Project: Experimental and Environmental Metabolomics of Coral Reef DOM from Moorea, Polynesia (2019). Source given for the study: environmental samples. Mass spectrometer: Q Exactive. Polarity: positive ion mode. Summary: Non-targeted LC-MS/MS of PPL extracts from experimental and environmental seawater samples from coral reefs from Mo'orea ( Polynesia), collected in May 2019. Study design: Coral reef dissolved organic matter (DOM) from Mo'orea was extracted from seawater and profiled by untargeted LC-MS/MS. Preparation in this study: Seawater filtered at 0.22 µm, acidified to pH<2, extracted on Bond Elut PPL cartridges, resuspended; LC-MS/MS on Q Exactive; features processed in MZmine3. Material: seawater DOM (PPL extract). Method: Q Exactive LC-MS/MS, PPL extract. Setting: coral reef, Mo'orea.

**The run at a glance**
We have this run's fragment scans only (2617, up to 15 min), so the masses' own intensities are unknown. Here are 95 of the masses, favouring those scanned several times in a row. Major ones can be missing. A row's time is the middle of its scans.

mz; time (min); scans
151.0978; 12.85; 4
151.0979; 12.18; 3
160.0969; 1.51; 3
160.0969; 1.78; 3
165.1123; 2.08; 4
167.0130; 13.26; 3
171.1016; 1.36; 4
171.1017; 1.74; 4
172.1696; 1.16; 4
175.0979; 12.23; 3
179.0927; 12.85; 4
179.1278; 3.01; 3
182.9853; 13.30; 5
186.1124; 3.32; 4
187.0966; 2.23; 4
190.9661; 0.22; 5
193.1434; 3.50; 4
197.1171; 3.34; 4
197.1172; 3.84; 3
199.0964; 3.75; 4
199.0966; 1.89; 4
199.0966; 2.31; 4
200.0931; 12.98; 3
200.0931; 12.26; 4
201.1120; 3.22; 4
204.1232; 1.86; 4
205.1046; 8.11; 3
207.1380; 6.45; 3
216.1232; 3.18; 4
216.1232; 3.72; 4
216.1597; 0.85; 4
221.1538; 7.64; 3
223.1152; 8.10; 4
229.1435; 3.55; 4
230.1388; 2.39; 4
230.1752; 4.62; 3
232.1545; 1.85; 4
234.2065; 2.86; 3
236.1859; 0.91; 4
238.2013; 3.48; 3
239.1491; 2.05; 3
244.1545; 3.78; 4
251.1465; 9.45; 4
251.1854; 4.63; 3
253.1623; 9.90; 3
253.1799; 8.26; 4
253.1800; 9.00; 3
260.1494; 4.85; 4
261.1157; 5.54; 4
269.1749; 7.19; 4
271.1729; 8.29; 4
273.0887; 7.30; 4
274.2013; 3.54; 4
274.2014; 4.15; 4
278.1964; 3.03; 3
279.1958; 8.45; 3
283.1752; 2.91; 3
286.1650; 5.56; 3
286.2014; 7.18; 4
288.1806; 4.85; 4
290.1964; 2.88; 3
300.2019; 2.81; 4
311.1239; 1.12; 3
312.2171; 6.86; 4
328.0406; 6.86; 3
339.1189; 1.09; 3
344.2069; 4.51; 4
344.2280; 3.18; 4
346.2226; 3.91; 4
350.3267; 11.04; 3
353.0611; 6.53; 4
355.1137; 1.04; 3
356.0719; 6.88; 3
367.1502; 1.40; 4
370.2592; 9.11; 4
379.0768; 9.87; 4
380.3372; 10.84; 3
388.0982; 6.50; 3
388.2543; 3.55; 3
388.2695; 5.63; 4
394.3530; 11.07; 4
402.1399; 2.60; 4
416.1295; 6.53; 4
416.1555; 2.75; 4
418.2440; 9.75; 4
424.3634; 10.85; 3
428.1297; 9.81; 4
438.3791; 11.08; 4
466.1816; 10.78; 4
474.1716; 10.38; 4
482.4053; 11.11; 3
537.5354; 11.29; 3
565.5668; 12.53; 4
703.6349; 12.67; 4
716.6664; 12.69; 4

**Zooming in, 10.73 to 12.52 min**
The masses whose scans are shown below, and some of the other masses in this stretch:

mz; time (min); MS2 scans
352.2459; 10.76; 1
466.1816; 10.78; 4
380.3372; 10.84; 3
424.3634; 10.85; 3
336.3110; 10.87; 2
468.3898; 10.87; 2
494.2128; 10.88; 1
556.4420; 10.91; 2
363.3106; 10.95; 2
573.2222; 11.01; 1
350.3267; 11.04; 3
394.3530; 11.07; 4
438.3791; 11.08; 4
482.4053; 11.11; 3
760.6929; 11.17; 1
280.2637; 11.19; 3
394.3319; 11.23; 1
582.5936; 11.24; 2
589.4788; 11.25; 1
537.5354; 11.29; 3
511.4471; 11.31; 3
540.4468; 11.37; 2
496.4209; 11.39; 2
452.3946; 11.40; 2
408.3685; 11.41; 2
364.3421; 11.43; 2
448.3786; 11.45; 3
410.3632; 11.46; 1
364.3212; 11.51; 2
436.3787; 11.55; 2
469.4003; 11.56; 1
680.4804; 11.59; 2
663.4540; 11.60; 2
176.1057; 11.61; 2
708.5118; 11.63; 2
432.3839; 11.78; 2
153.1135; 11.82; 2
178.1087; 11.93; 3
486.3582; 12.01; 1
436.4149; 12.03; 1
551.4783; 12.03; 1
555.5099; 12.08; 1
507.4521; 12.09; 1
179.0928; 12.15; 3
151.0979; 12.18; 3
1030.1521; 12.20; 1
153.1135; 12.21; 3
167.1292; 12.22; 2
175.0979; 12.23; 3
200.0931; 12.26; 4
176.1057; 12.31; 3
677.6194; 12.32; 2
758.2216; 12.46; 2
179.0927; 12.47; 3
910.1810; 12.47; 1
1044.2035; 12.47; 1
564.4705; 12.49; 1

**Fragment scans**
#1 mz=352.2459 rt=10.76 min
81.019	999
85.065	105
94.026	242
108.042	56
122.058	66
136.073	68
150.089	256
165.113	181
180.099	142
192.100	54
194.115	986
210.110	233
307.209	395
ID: C18H35NNaO4+; most likely C18H35NO4 as [M+Na]+. No structure assigned. Estimated probability 0.75.
Assigned peaks:
- 210.110 C9H17NNaO3+
- 194.115 C9H17NNaO2+
- 192.100 C9H15NNaO2+
- 180.099 C8H15NNaO2+
- 165.113 C7H17O4+
- 150.089 C7H13NNaO+
- 136.073 C6H11NNaO+
- 122.058 C5H9NNaO+
- 108.042 C4H7NNaO+
- 94.026 C3H5NNaO+
- 85.065 C5H9O+
Ranked candidates for C18H35NO4 [M+Na]+:
- CCCCCCCCC1OOC(CCCCCCCC(N)=O)O1 (in silico) (0.19)
- other (0.81)

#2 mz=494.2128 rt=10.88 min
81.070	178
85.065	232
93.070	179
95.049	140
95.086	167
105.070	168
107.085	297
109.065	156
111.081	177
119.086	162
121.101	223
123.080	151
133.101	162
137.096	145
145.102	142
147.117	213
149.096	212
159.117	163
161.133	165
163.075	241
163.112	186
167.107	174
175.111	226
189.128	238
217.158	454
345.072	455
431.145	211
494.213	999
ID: Low-mass fragments fit 163.112 C11H15O+, 161.133 C12H17+, 159.117 C12H15+, 147.117 C11H15+, 145.102 C11H13+, 137.096 C9H13O+, 119.086 C9H11+, 111.081 C7H11O+, 109.065 C7H9O+, 107.085 C8H11+, 105.070 C8H9+, 95.086 C7H11+, 95.049 C6H7O+, 93.070 C7H9+, 85.065 C5H9O+, 81.070 C6H9+. No confident formula. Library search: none.

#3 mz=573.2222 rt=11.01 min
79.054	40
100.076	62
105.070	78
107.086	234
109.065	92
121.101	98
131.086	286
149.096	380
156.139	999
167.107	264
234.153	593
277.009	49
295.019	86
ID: Low-mass fragments fit 156.139 C9H18NO+, 131.086 C10H11+, 109.065 C7H9O+, 107.086 C8H11+, 105.070 C8H9+, 100.076 C5H10NO+. Tentative formulas, best first: C24H37N4O10S+, score 0.26. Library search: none.

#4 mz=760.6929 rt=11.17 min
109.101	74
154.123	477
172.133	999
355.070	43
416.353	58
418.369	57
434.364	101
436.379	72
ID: Best ion formula, uncertain: C47H90N3O4+. Estimated probability 0.51.
Assigned peaks:
- 436.379 C27H50NO3+
- 434.364 C27H48NO3+
- 418.369 C27H48NO2+
- 416.353 C27H46NO2+
- 172.133 C9H18NO2+
- 154.123 C9H16NO+
- 109.101 C8H13+

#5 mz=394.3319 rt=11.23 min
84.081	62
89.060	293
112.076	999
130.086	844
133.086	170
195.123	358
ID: C24H44NO3+; most likely C24H43NO3 as [M+H]+. No structure assigned. Estimated probability 0.85.
Assigned peaks:
- 130.086 C6H12NO2+
- 112.076 C6H10NO+
- 84.081 C5H10N+

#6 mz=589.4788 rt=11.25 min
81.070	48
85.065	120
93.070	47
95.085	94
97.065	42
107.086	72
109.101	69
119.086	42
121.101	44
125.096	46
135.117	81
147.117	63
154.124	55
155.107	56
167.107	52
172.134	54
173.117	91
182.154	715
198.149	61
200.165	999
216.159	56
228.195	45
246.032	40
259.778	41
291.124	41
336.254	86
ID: Low-mass fragments fit 173.117 C9H17O3+, 172.134 C9H18NO2+, 155.107 C9H15O2+, 147.117 C11H15+, 135.117 C10H15+, 109.101 C8H13+, 107.086 C8H11+, 95.085 C7H11+, 85.065 C5H9O+. Tentative formulas, best first: C32H65N2O7+, score 0.41. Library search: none.

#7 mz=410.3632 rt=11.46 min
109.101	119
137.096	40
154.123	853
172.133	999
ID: C25H48NO3+; most likely C25H47NO3 as [M+H]+. No structure assigned. Estimated probability 0.95.
Assigned peaks:
- 172.133 C9H18NO2+
- 154.123 C9H16NO+
- 137.096 C9H13O+
- 109.101 C8H13+
Ranked candidates for C25H47NO3 [M+H]+:
- CCCCCCCCCCCCCCCC(=O)NCC1(CC(=O)O)CCCCC1 (in silico) (0.15)
- 2-(hexadecanoylamino)-6-methyl-5-methylideneheptanoic acid, C=C(CCC(NC(=O)CCCCCCCCCCCCCCC)C(=O)O)C(C)C (0.05)
- other (0.80)

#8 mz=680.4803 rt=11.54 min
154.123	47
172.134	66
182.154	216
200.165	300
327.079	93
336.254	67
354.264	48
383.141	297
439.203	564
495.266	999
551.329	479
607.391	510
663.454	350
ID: The ion is C42H67NO4P+. Estimated probability 0.94. Likely class: Organic phosphoric acids and derivatives.
Assigned peaks:
- 663.454 C42H64O4P+ (NH3 lost)
- 607.391 C38H56O4P+ (C4H11N lost)
- 551.329 C34H48O4P+
- 495.266 C30H40O4P+
- 439.203 C26H32O4P+
- 383.141 C22H24O4P+
- 327.079 C18H16O4P+
- 182.154 C11H20NO+
- 154.123 C9H16NO+

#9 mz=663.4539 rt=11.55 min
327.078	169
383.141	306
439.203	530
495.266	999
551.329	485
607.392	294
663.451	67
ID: Neutral formula C42H63O4P ([M+H]+); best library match Tris(2,4-di-tert-butylphenyl)phosphate, SMILES CC(C)(C)c1ccc(OP(=O)(Oc2ccc(C(C)(C)C)cc2C(C)(C)C)Oc2ccc(C(C)(C)C)cc2C(C)(C)C)c(C(C)(C)C)c1. Belongs to Organic acids and derivatives / Organic phosphoric acids and derivatives.
Assigned peaks:
- 663.451 C42H64O4P+ precursor
- 607.392 C38H56O4P+ (C4H8 lost)
- 551.329 C34H48O4P+
- 495.266 C30H40O4P+
- 439.203 C26H32O4P+
- 383.141 C22H24O4P+

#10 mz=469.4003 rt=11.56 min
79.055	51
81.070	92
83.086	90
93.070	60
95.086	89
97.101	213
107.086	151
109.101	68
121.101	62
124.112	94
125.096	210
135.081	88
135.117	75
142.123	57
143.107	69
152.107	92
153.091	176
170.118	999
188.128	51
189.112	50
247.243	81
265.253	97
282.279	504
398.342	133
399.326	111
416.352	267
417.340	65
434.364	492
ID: C27H53N2O4+; most likely C27H49NO4 as [M+NH4]+. No structure assigned. Estimated probability 0.82.
Assigned peaks:
- 434.364 C27H48NO3+ (H2O + NH3 lost)
- 416.352 C27H46NO2+ (2 H2O + NH3 lost)
- 398.342 C27H44NO+
- 282.279 C18H36NO+
- 265.253 C18H33O+
- 247.243 C18H31+
- 189.112 C9H17O4+
- 188.128 C9H18NO3+
- 170.118 C9H16NO2+
- 153.091 C9H13O2+
- 152.107 C9H14NO+
- 143.107 C8H15O2+
- 142.123 C8H16NO+
- 135.117 C10H15+
- 135.081 C9H11O+
- 125.096 C8H13O+
- 124.112 C8H14N+
- 109.101 C8H13+
- 107.086 C8H11+
- 97.101 C7H13+
- 95.086 C7H11+
- 93.070 C7H9+
- 83.086 C6H11+
- 81.070 C6H9+
- 79.055 C6H7+

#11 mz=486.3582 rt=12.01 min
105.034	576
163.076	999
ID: Best ion formula, uncertain: C30H48NO4+. Estimated probability 0.80.
Assigned peaks:
- 163.076 C10H11O2+
- 105.034 C7H5O+

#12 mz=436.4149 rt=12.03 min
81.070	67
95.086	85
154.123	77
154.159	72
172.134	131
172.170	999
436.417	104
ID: The ion is C28H54NO2+. Estimated probability 0.97.
Assigned peaks:
- 436.417 C28H54NO2+ precursor
- 172.170 C10H22NO+
- 172.134 C9H18NO2+
- 154.159 C10H20N+
- 154.123 C9H16NO+
- 95.086 C7H11+
- 81.070 C6H9+

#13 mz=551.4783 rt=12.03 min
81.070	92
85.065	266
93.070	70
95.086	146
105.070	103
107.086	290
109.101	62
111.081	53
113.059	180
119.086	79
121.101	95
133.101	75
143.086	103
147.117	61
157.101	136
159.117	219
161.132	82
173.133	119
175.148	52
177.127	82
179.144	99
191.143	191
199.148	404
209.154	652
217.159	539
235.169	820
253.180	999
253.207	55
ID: Low-mass fragments fit 173.133 C13H17+, 161.132 C12H17+, 159.117 C12H15+, 157.101 C12H13+, 147.117 C11H15+, 143.086 C11H11+, 119.086 C9H11+, 113.059 C6H9O2+, 111.081 C7H11O+, 109.101 C8H13+, 107.086 C8H11+, 105.070 C8H9+, 95.086 C7H11+, 93.070 C7H9+, 85.065 C5H9O+, 81.070 C6H9+. No confident formula. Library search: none.

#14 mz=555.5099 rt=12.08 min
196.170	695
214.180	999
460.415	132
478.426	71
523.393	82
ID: Formula only (level 4): C33H66N2O4, [M+H]+.
Assigned peaks:
- 478.426 C30H56NO3+
- 460.415 C30H54NO2+
- 214.180 C12H24NO2+
- 196.170 C12H22NO+

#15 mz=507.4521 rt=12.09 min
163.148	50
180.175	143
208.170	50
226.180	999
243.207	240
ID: The ion is C31H59N2O3+. Estimated probability 0.96.
Assigned peaks:
- 243.207 C13H27N2O2+
- 226.180 C13H24NO2+
- 208.170 C13H22NO+
- 180.175 C12H22N+
- 163.148 C12H19+

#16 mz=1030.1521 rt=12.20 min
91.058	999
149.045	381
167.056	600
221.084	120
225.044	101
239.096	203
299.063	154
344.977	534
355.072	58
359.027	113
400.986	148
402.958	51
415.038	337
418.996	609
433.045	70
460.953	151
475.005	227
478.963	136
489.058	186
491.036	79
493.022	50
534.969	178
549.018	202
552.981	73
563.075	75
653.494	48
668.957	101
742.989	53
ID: Reads as siloxane background ion. Estimated probability 0.95.

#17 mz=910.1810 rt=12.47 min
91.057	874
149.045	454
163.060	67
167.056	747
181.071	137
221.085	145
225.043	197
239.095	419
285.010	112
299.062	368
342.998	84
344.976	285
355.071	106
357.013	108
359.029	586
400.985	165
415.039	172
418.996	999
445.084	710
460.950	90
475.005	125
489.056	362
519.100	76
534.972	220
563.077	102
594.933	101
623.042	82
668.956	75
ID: Low-mass fragments fit 163.060 C6H11O5+, 149.045 C5H9O5+. No confident formula. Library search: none.

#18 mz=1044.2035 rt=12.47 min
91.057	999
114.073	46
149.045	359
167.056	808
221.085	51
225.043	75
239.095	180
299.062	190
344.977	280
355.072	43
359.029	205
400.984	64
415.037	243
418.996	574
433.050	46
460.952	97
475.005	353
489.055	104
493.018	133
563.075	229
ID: Reads as siloxane background ion. Estimated probability 0.95.

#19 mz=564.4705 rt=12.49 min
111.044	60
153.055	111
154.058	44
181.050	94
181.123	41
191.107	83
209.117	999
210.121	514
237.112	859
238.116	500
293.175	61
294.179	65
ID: C35H63O5+; most likely C35H62O5 as [M+H]+. No structure assigned. What was isolated is the M+1 isotope of that ion. Estimated probability 0.89.

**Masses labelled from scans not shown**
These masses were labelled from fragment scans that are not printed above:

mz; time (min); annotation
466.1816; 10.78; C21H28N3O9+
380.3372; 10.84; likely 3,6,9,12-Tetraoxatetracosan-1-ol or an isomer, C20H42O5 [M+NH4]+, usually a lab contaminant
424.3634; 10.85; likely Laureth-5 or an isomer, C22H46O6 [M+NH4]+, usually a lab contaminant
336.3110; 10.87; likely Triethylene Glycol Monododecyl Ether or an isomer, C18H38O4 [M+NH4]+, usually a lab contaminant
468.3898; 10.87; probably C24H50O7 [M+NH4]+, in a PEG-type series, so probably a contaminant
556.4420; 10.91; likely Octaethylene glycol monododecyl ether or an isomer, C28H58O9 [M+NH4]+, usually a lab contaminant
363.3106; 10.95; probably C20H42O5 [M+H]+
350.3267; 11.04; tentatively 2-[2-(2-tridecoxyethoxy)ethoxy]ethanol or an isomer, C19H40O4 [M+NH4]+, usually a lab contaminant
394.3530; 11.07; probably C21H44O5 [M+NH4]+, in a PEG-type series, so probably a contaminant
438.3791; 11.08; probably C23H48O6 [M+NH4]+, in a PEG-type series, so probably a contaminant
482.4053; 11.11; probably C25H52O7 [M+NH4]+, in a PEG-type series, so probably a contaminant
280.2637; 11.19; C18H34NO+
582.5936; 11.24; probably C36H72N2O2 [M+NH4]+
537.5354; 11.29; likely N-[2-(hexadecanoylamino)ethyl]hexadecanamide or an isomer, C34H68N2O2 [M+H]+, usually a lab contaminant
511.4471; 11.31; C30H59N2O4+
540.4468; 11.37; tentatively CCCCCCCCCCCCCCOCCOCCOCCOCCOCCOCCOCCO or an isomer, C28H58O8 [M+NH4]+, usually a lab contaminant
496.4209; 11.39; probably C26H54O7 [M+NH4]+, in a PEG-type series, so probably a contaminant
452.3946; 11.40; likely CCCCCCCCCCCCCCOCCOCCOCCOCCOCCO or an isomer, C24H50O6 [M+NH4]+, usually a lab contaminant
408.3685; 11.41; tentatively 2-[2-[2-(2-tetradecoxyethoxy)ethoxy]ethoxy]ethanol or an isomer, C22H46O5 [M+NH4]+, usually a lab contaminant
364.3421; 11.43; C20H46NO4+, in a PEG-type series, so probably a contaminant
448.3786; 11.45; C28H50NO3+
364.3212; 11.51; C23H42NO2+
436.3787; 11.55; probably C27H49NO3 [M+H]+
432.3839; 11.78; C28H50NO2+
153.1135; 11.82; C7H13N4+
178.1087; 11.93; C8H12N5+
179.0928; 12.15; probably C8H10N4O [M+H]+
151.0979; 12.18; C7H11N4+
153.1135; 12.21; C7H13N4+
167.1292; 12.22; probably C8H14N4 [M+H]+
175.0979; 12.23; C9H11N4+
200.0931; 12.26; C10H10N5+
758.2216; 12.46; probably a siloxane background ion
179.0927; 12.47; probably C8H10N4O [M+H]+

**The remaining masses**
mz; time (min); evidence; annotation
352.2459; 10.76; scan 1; probably C18H35NO4 [M+Na]+
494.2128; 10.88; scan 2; no label
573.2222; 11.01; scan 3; no label
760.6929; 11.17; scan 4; tentatively C47H90N3O4+
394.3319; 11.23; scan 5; probably C24H43NO3 [M+H]+
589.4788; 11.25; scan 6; no label
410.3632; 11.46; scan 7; probably C25H47NO3 [M+H]+
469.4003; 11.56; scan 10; probably C27H49NO4 [M+NH4]+
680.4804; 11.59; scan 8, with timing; probably [M+NH4]+ of the molecule that gives 663.4540 (putatively Tris(2,4-di-tert-butylphenyl)phosphate), usually a lab contaminant
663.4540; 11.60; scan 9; putatively Tris(2,4-di-tert-butylphenyl)phosphate, C42H63O4P [M+H]+, usually a lab contaminant
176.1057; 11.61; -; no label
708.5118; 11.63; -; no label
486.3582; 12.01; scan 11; tentatively C30H48NO4+
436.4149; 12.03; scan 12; C28H54NO2+
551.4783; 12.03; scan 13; no label
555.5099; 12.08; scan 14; probably C33H66N2O4 [M+H]+
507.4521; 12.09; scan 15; C31H59N2O3+
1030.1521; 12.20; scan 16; probably a siloxane background ion
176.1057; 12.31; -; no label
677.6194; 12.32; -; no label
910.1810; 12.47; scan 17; no label
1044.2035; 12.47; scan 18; probably a siloxane background ion
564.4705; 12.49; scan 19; perhaps an isotope peak of C35H63O5+

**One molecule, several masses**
- At 11.60 min, 2 masses probably come from one molecule, putatively Tris(2,4-di-tert-butylphenyl)phosphate (C42H63O4P), usually a lab contaminant: 663.4540 [M+H]+ and 680.4804 [M+NH4]+.